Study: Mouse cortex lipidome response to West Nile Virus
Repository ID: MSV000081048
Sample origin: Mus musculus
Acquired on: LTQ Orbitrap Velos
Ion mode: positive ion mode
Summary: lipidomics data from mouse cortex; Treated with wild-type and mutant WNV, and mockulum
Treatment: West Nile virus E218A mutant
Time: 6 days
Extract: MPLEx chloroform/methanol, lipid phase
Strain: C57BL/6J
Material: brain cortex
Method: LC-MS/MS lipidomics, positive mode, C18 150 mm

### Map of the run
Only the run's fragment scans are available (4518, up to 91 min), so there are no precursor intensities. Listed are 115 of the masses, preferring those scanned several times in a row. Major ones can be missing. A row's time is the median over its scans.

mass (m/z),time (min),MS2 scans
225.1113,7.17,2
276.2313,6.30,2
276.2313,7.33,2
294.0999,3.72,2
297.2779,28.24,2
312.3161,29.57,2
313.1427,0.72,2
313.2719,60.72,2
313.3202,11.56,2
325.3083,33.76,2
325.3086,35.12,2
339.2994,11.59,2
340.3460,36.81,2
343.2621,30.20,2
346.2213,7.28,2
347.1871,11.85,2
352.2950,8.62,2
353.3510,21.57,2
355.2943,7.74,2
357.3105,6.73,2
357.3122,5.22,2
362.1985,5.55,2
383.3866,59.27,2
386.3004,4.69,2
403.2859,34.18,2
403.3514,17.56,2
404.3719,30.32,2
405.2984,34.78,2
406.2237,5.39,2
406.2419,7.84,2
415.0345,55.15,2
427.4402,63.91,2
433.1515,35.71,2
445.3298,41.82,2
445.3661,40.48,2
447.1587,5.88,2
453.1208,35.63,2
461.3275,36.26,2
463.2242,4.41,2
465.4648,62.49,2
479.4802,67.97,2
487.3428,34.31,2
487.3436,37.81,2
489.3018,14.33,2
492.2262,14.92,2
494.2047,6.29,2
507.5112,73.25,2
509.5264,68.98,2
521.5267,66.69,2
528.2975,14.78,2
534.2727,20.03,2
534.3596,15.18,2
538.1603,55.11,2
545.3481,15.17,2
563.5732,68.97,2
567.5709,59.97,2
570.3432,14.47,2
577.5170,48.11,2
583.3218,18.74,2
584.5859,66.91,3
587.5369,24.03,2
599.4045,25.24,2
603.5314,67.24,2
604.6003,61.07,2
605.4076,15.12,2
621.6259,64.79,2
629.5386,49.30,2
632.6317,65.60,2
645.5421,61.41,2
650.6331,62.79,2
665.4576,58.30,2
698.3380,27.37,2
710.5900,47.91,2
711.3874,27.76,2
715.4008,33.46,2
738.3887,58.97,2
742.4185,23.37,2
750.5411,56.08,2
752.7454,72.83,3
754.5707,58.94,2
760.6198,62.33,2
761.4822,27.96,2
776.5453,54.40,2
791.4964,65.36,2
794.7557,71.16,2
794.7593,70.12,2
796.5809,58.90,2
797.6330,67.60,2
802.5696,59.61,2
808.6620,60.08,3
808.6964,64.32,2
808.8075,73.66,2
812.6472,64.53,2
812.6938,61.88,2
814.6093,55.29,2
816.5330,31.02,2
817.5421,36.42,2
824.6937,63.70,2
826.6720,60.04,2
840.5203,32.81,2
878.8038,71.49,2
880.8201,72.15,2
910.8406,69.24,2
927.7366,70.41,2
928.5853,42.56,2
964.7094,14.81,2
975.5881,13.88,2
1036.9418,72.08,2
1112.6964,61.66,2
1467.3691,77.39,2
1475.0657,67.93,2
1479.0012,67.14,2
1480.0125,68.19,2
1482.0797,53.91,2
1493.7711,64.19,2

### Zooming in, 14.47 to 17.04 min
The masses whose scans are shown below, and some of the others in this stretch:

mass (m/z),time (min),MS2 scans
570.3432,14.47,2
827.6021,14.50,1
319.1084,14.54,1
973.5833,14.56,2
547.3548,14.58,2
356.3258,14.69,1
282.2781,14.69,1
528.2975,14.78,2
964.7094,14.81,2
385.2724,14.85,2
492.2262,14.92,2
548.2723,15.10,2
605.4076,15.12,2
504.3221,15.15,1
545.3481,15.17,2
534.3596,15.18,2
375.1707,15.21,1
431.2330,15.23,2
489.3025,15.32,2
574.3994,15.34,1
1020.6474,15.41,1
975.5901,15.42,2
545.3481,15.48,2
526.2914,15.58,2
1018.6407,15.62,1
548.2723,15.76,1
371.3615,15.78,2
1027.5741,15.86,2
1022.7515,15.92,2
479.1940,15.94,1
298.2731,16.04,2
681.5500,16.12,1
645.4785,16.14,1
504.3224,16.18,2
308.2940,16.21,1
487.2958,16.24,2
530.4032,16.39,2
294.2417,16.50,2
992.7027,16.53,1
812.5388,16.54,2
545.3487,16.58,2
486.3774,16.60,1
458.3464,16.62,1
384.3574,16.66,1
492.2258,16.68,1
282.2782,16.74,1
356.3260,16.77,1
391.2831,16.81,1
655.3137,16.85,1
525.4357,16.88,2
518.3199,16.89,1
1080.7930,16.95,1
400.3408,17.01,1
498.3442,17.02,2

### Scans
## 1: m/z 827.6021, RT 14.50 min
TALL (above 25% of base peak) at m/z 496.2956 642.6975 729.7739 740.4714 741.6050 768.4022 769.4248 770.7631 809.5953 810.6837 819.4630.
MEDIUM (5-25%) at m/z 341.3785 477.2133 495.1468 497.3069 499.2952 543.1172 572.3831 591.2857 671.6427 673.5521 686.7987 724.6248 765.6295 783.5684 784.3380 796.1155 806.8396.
Mass differences fit H2O to 809.5953, C3H2O3 to 741.6050. No formula scored well. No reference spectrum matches.

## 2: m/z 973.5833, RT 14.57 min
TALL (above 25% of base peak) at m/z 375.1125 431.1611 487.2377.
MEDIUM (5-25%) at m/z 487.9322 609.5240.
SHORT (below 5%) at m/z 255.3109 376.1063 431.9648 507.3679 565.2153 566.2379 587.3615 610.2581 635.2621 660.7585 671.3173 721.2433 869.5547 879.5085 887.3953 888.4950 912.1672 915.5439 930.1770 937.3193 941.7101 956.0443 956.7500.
Ion formula probably C58H87O8P2+. A better scan would help confirm this.
Peak assignments: m/z 609.5240 C41H69O3+

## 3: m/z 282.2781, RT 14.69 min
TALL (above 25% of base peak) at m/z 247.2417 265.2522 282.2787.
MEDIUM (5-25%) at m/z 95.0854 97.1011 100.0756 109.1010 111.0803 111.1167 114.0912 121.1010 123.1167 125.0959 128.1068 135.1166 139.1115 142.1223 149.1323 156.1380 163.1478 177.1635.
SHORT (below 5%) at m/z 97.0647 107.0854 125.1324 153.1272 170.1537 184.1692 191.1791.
Tentatively the lipid FA 18:1 amide (C18H35NO, [M+H]+).
Peak assignments: m/z 282.2787 C18H36NO+ (precursor); m/z 265.2522 C18H33O+ (loss of NH3); m/z 247.2417 C18H31+ (loss of H2O + NH3); m/z 184.1692 C11H22NO+ (loss of C7H14); m/z 170.1537 C10H20NO+ (loss of C8H16); m/z 156.1380 C9H18NO+ (loss of C9H18); m/z 153.1272 C10H17O+ (loss of C8H19N); m/z 149.1323 C11H17+; m/z 142.1223 C8H16NO+ (loss of C10H20); m/z 139.1115 C9H15O+ (loss of C9H21N); m/z 135.1166 C10H15+; m/z 128.1068 C7H14NO+ (loss of C11H22); m/z 125.1324 C9H17+ (loss of C9H19NO); m/z 125.0959 C8H13O+ (loss of C10H23N); m/z 123.1167 C9H15+ (loss of C9H21NO); m/z 121.1010 C9H13+; m/z 114.0912 C6H12NO+ (loss of C12H24); m/z 111.1167 C8H15+ (loss of C10H21NO); m/z 111.0803 C7H11O+ (loss of C11H25N); m/z 109.1010 C8H13+ (loss of C10H23NO); m/z 107.0854 C8H11+; m/z 100.0756 C5H10NO+ (loss of C13H26); m/z 97.1011 C7H13+ (loss of C11H23NO); m/z 97.0647 C6H9O+ (loss of C12H27N); m/z 95.0854 C7H11+ (loss of C11H25NO)

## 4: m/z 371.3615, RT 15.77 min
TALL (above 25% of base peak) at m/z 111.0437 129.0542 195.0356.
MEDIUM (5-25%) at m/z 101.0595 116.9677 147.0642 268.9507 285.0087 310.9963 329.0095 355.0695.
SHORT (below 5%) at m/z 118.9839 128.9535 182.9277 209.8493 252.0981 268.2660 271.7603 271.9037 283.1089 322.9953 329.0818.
Low-mass fragments fit 129.0542 C6H9O3+, 111.0437 C6H7O2+, 101.0595 C5H9O2+. No formula scored well. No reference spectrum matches.

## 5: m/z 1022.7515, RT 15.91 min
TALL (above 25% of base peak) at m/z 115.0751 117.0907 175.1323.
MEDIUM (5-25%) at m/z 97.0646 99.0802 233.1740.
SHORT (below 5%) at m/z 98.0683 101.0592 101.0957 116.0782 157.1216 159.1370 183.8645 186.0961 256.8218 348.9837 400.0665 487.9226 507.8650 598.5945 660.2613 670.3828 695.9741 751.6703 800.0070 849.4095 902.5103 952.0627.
Tentatively CC(O)COC(C)COC(C)COC(C)COC(C)COC(C)COC(C)COC(C)COC(C)COC(C)COC(C)COC(C)COC(C)COC(C)COC(C)COC(C)COC(C)CO (C51H104O18, [M+NH4]+).
Candidates for C51H104O18 [M+NH4]+, with the chance of each: CC(O)COC(C)COC(C)COC(C)COC(C)COC(C)COC(C)COC(C)COC(C)COC(C)COC(C)COC(C)COC(C)COC(C)COC(C)COC(C)COC(C)CO, p=59%; none of these, p=41%
Peak assignments: m/z 233.1740 C12H25O4+; m/z 175.1323 C9H19O3+; m/z 157.1216 C9H17O2+; m/z 117.0907 C6H13O2+; m/z 115.0751 C6H11O2+; m/z 99.0802 C6H11O+; m/z 97.0646 C6H9O+

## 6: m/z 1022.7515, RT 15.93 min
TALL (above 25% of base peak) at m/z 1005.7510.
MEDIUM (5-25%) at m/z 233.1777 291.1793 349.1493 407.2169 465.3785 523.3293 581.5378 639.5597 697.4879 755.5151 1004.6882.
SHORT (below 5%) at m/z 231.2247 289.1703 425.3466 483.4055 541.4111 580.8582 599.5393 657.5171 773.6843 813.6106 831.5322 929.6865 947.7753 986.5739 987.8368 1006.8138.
Ion formula probably C51H108NO18+. A better scan would help confirm this.

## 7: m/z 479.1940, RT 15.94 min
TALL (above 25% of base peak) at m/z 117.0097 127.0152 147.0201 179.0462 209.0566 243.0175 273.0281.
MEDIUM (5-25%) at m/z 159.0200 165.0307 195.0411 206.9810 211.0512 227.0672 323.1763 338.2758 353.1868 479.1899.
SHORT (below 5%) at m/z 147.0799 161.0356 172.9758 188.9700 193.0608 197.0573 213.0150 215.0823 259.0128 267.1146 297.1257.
Likely formula C21H36O8P2 ([M+H]+, ion C21H37O8P2+).
Candidates for C21H36O8P2 [M+H]+, with the chance of each: COP(=O)(OC)OCC1(CO)COP(Oc2ccc(C(C)(C)C)cc2C(C)(C)C)OC1 (in silico), p=13%; none of these, p=87%
Peak assignments: m/z 479.1899 C21H37O8P2+ (precursor); m/z 353.1868 C19H30O4P+ (loss of C2H7O4P); m/z 323.1763 C18H28O3P+ (loss of C3H9O5P); m/z 273.0281 C7H15O7P2+; m/z 267.1146 C14H20O3P+; m/z 243.0175 C6H13O6P2+; m/z 211.0512 C10H12O3P+; m/z 209.0566 C7H14O5P+; m/z 206.9810 C2H9O7P2+; m/z 195.0411 C6H12O5P+; m/z 179.0462 C6H12O4P+; m/z 165.0307 C5H10O4P+; m/z 159.0200 C6H8O3P+; m/z 147.0799 C10H11O+; m/z 147.0201 C5H8O3P+; m/z 127.0152 C2H8O4P+

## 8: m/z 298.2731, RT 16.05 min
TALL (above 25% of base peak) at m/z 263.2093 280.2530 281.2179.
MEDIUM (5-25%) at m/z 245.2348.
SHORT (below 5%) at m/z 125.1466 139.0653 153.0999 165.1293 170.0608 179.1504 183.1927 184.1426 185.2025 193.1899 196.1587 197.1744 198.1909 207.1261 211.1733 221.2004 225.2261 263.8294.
Ion formula C18H36NO2+; adduct and structure open. A better scan would help confirm this. Much of the strong signal is not assigned to this ion.

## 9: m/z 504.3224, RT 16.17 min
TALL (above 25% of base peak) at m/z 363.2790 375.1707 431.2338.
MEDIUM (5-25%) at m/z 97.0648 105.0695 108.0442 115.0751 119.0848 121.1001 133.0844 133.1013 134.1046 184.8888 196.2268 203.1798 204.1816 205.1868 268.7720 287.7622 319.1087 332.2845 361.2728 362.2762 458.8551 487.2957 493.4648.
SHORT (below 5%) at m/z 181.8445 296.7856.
Ion formula probably C29H47NO4P+.
Peak assignments: m/z 487.2957 C29H44O4P+ (loss of NH3); m/z 431.2338 C25H36O4P+ (loss of C4H11N); m/z 375.1707 C21H28O4P+ (loss of C8H19N); m/z 319.1087 C17H20O4P+ (loss of C12H27N); m/z 203.1798 C15H23+; m/z 133.1013 C10H13+; m/z 121.1001 C9H13+; m/z 119.0848 C9H11+; m/z 105.0695 C8H9+; m/z 97.0648 C6H9O+

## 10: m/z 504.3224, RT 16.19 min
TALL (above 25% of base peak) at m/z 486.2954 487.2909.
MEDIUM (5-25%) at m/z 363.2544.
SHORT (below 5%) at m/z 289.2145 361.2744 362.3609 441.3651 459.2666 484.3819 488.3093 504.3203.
Ion formula probably C29H47NO4P+. Another ion of the same compound would help confirm this.

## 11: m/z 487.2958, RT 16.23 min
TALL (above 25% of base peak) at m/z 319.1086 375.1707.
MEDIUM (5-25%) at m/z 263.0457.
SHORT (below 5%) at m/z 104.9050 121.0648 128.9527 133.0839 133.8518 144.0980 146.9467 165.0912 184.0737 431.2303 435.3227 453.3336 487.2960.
Tentatively CC(C)(C)c1cc2c(c(C(C)(C)C)c1)OP(=O)(O)Oc1c(cc(C(C)(C)C)cc1C(C)(C)C)C2 (C29H43O4P, [M+H]+). Likely class: Organic phosphoric acids and derivatives.
Candidates for C29H43O4P [M+H]+, with the chance of each: CC(C)(C)c1cc2c(c(C(C)(C)C)c1)OP(=O)(O)Oc1c(cc(C(C)(C)C)cc1C(C)(C)C)C2, p=53%; CC(C)(C)c1ccc2c(C(C)(C)C)c1Cc1c(C(C)(C)C)ccc(c1C(C)(C)C)OP(=O)(O)O2, p=4%; COP1(=O)Oc2c(cc(C(C)(C)C)cc2C(C)(C)C)-c2cc(C(C)(C)C)cc(C(C)(C)C)c2O1, p=4%; CC(C)(C)c1cc2c(c(C(C)(C)C)c1)Cc1c(cc(C(C)(C)C)cc1C(C)(C)C)OP(=O)(O)O2, p=4%; none of these, p=35%
Peak assignments: m/z 487.2960 C29H44O4P+ (precursor); m/z 375.1707 C21H28O4P+ (loss of C8H16); m/z 319.1086 C17H20O4P+ (loss of C12H24); m/z 263.0457 C13H12O4P+

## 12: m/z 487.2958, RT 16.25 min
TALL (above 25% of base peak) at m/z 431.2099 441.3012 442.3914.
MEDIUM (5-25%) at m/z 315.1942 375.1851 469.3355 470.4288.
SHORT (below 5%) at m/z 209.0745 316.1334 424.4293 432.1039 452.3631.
Ion formula C29H44O4P+; adduct and structure open. A better scan would help confirm this. Much of the strong signal is not assigned to this ion.

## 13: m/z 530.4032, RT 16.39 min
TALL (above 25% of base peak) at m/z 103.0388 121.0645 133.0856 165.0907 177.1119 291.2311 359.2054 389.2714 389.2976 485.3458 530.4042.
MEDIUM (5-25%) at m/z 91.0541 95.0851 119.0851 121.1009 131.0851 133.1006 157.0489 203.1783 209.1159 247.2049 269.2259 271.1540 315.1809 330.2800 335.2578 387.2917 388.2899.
Likely formula C29H52O7 ([M+NH4]+, ion C29H56NO7+).
Candidates for C29H52O7 [M+NH4]+, with the chance of each: CCCCCCCCCc1ccc(OCCOCCOCCOCCOCCOCCOCC)cc1, p=7%; CCCCCCCCCCCc1ccc(OCCOCCOCCOCCOCCOCCO)cc1 (in silico), p=3%; CC(C)OCCOCCOCCOCCOCCOCCOc1ccc(C(C)(C)CC(C)(C)C)cc1 (in silico), p=3%; none of these, p=87%
Peak assignments: m/z 530.4042 C29H56NO7+ (precursor); m/z 485.3458 C27H49O7+ (loss of C2H7N); m/z 359.2054 C18H31O7+ (loss of C11H25N); m/z 315.1809 C16H27O6+; m/z 291.2311 C19H31O2+; m/z 271.1540 C14H23O5+; m/z 269.2259 C20H29+; m/z 247.2049 C17H27O+; m/z 209.1159 C12H17O3+; m/z 203.1783 C15H23+; m/z 165.0907 C10H13O2+; m/z 157.0489 C7H9O4+; m/z 133.1006 C10H13+; m/z 131.0851 C10H11+; m/z 121.1009 C9H13+; m/z 121.0645 C8H9O+; m/z 119.0851 C9H11+; m/z 103.0388 C4H7O3+; m/z 95.0851 C7H11+; m/z 91.0541 C7H7+

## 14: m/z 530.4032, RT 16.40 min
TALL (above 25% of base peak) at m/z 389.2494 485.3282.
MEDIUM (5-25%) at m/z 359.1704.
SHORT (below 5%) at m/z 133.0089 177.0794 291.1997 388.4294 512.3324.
Ion formula probably C29H56NO7+. A better scan would help confirm this. Much of the strong signal is not assigned to this ion.

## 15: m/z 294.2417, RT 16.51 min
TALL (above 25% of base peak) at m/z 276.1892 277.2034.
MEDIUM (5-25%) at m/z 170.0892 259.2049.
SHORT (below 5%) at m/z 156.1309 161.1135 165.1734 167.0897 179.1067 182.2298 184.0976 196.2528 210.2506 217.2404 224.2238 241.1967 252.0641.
Ion formula C18H32NO2+; adduct and structure open. A better scan would help confirm this.

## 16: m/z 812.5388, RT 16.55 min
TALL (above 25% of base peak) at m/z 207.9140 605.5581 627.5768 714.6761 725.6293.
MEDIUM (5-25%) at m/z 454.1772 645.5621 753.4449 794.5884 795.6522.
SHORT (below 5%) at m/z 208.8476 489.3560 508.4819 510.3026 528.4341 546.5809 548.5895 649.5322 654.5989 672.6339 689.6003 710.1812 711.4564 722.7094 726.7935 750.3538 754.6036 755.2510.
Ion formula probably C42H80NNaO10P+. Another ion of the same compound would help confirm this. Much of the strong signal is not assigned to this ion.

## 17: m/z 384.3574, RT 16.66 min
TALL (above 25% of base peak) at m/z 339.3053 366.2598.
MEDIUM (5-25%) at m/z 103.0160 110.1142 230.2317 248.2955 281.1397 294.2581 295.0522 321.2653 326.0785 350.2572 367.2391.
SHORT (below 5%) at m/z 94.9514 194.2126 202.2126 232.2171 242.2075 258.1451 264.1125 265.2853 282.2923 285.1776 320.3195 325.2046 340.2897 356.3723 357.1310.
Ion formula probably C22H46N3O2+. A better scan would help confirm this. Much of the strong signal is not assigned to this ion.

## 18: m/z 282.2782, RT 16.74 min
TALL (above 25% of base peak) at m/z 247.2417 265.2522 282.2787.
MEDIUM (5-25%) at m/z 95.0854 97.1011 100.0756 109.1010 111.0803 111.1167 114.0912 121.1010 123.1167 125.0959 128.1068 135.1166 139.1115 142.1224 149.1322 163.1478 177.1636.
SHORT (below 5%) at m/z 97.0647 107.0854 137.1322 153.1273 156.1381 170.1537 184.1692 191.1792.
Tentatively the lipid FA 18:1 amide (C18H35NO, [M+H]+).
Peak assignments: m/z 282.2787 C18H36NO+ (precursor); m/z 265.2522 C18H33O+ (loss of NH3); m/z 247.2417 C18H31+ (loss of H2O + NH3); m/z 184.1692 C11H22NO+ (loss of C7H14); m/z 170.1537 C10H20NO+ (loss of C8H16); m/z 156.1381 C9H18NO+ (loss of C9H18); m/z 153.1273 C10H17O+ (loss of C8H19N); m/z 149.1322 C11H17+; m/z 142.1224 C8H16NO+ (loss of C10H20); m/z 139.1115 C9H15O+ (loss of C9H21N); m/z 137.1322 C10H17+ (loss of C8H19NO); m/z 135.1166 C10H15+; m/z 128.1068 C7H14NO+ (loss of C11H22); m/z 125.0959 C8H13O+ (loss of C10H23N); m/z 123.1167 C9H15+ (loss of C9H21NO); m/z 121.1010 C9H13+; m/z 114.0912 C6H12NO+ (loss of C12H24); m/z 111.1167 C8H15+ (loss of C10H21NO); m/z 111.0803 C7H11O+ (loss of C11H25N); m/z 109.1010 C8H13+ (loss of C10H23NO); m/z 107.0854 C8H11+; m/z 100.0756 C5H10NO+ (loss of C13H26); m/z 97.1011 C7H13+ (loss of C11H23NO); m/z 97.0647 C6H9O+ (loss of C12H27N); m/z 95.0854 C7H11+ (loss of C11H25NO)

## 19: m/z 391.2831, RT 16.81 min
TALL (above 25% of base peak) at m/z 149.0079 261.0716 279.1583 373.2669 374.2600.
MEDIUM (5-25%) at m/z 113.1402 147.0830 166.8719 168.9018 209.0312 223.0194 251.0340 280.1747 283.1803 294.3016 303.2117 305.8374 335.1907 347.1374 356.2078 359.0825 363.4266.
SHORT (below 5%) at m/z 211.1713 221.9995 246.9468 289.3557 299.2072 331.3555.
Ion formula probably C24H39O4+.

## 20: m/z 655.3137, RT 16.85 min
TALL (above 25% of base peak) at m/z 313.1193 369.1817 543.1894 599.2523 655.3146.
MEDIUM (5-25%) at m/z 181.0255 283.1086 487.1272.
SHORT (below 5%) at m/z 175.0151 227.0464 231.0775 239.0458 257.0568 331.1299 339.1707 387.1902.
Mass differences fit C4H8 to 599.2523. Formula candidates: C40H44N2NaO5+ 0.19. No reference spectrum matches.

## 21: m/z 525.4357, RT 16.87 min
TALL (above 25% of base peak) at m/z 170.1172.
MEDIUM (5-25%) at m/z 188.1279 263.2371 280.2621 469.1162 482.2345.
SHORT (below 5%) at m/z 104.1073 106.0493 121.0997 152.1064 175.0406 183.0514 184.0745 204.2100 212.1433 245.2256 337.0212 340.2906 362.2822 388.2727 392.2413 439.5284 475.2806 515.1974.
Low-mass fragments fit 170.1172 C9H16NO2+. Formula candidates: C29H57N4O4+ 0.21. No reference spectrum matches.

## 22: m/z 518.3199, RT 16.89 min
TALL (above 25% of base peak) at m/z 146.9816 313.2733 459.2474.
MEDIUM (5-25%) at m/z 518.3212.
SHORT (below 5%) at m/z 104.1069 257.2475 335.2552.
Tentatively the lipid LPC 16:0 (C24H50NO7P, [M+Na]+).
Peak assignments: m/z 518.3212 C24H50NNaO7P+ (precursor); m/z 459.2474 C21H41NaO7P+ (loss of C3H9N); m/z 313.2733 C19H37O3+; m/z 146.9816 C2H5NaO4P+

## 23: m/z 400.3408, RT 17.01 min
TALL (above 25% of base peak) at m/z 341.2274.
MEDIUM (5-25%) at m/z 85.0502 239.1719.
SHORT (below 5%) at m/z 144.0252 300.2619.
Ion formula probably C23H46NO4+. A better scan would help confirm this.

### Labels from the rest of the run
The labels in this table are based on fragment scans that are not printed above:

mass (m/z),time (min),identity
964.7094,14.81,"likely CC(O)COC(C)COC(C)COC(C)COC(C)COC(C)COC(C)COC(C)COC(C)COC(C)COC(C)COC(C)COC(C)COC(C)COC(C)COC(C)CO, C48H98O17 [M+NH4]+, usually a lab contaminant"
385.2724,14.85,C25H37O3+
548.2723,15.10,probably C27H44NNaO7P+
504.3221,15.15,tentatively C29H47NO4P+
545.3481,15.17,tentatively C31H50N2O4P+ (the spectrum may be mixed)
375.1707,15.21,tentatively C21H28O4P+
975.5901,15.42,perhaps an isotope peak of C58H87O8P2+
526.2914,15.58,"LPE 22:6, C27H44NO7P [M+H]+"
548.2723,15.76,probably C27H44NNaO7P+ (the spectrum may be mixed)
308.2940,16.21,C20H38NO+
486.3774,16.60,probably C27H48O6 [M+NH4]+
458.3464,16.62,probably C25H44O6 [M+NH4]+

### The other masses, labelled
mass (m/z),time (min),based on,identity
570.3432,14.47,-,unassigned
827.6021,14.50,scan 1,unassigned
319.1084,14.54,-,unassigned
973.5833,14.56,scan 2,tentatively C58H87O8P2+
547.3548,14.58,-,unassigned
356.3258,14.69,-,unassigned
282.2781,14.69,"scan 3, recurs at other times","tentatively FA 18:1 amide, C18H35NO [M+H]+, usually a lab contaminant (perhaps background, or a peak's tail)"
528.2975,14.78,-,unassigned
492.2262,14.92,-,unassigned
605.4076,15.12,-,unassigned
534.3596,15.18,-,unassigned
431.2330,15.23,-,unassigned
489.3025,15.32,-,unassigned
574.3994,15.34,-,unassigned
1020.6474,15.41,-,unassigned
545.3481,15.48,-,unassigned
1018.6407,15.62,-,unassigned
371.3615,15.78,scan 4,unassigned
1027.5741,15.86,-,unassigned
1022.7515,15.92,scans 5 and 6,"tentatively CC(O)COC(C)COC(C)COC(C)COC(C)COC(C)COC(C)COC(C)COC(C)COC(C)COC(C)COC(C)COC(C)COC(C)COC(C)COC(C)COC(C)CO, C51H104O18 [M+NH4]+, usually a lab contaminant"
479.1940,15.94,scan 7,probably C21H36O8P2 [M+H]+
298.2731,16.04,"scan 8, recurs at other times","probably C18H36NO2+ (the spectrum may be mixed) (perhaps background, or a peak's tail)"
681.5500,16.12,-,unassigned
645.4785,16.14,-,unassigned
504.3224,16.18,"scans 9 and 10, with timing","probably [M+NH4]+ of the molecule that gives 487.2958 (C29H43O4P), usually a lab contaminant"
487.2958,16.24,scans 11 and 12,"tentatively CC(C)(C)c1cc2c(c(C(C)(C)C)c1)OP(=O)(O)Oc1c(cc(C(C)(C)C)cc1C(C)(C)C)C2, C29H43O4P [M+H]+, usually a lab contaminant"
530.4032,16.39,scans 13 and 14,probably C29H52O7 [M+NH4]+
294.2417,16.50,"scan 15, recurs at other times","probably C18H32NO2+ (perhaps background, or a peak's tail)"
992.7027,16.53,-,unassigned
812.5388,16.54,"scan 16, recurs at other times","tentatively C42H80NNaO10P+ (the spectrum may be mixed) (perhaps background, or a peak's tail)"
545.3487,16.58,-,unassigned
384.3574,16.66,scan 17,tentatively C22H46N3O2+ (the spectrum may be mixed)
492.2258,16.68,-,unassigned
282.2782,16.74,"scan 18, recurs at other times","tentatively FA 18:1 amide, C18H35NO [M+H]+, usually a lab contaminant (perhaps background, or a peak's tail)"
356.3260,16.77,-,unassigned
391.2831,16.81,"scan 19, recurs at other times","tentatively C24H39O4+ (perhaps background, or a peak's tail)"
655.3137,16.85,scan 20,unassigned
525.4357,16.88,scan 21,unassigned
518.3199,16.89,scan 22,"tentatively LPC 16:0, C24H50NO7P [M+Na]+"
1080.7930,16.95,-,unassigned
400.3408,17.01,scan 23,tentatively C23H46NO4+
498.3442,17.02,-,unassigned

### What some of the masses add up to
- At 16.24 min, 2 masses probably come from one molecule, tentatively CC(C)(C)c1cc2c(c(C(C)(C)C)c1)OP(=O)(O)Oc1c(cc(C(C)(C)C)cc1C(C)(C)C)C2 (C29H43O4P), usually a lab contaminant: 487.2958 [M+H]+ and 504.3224 [M+NH4]+.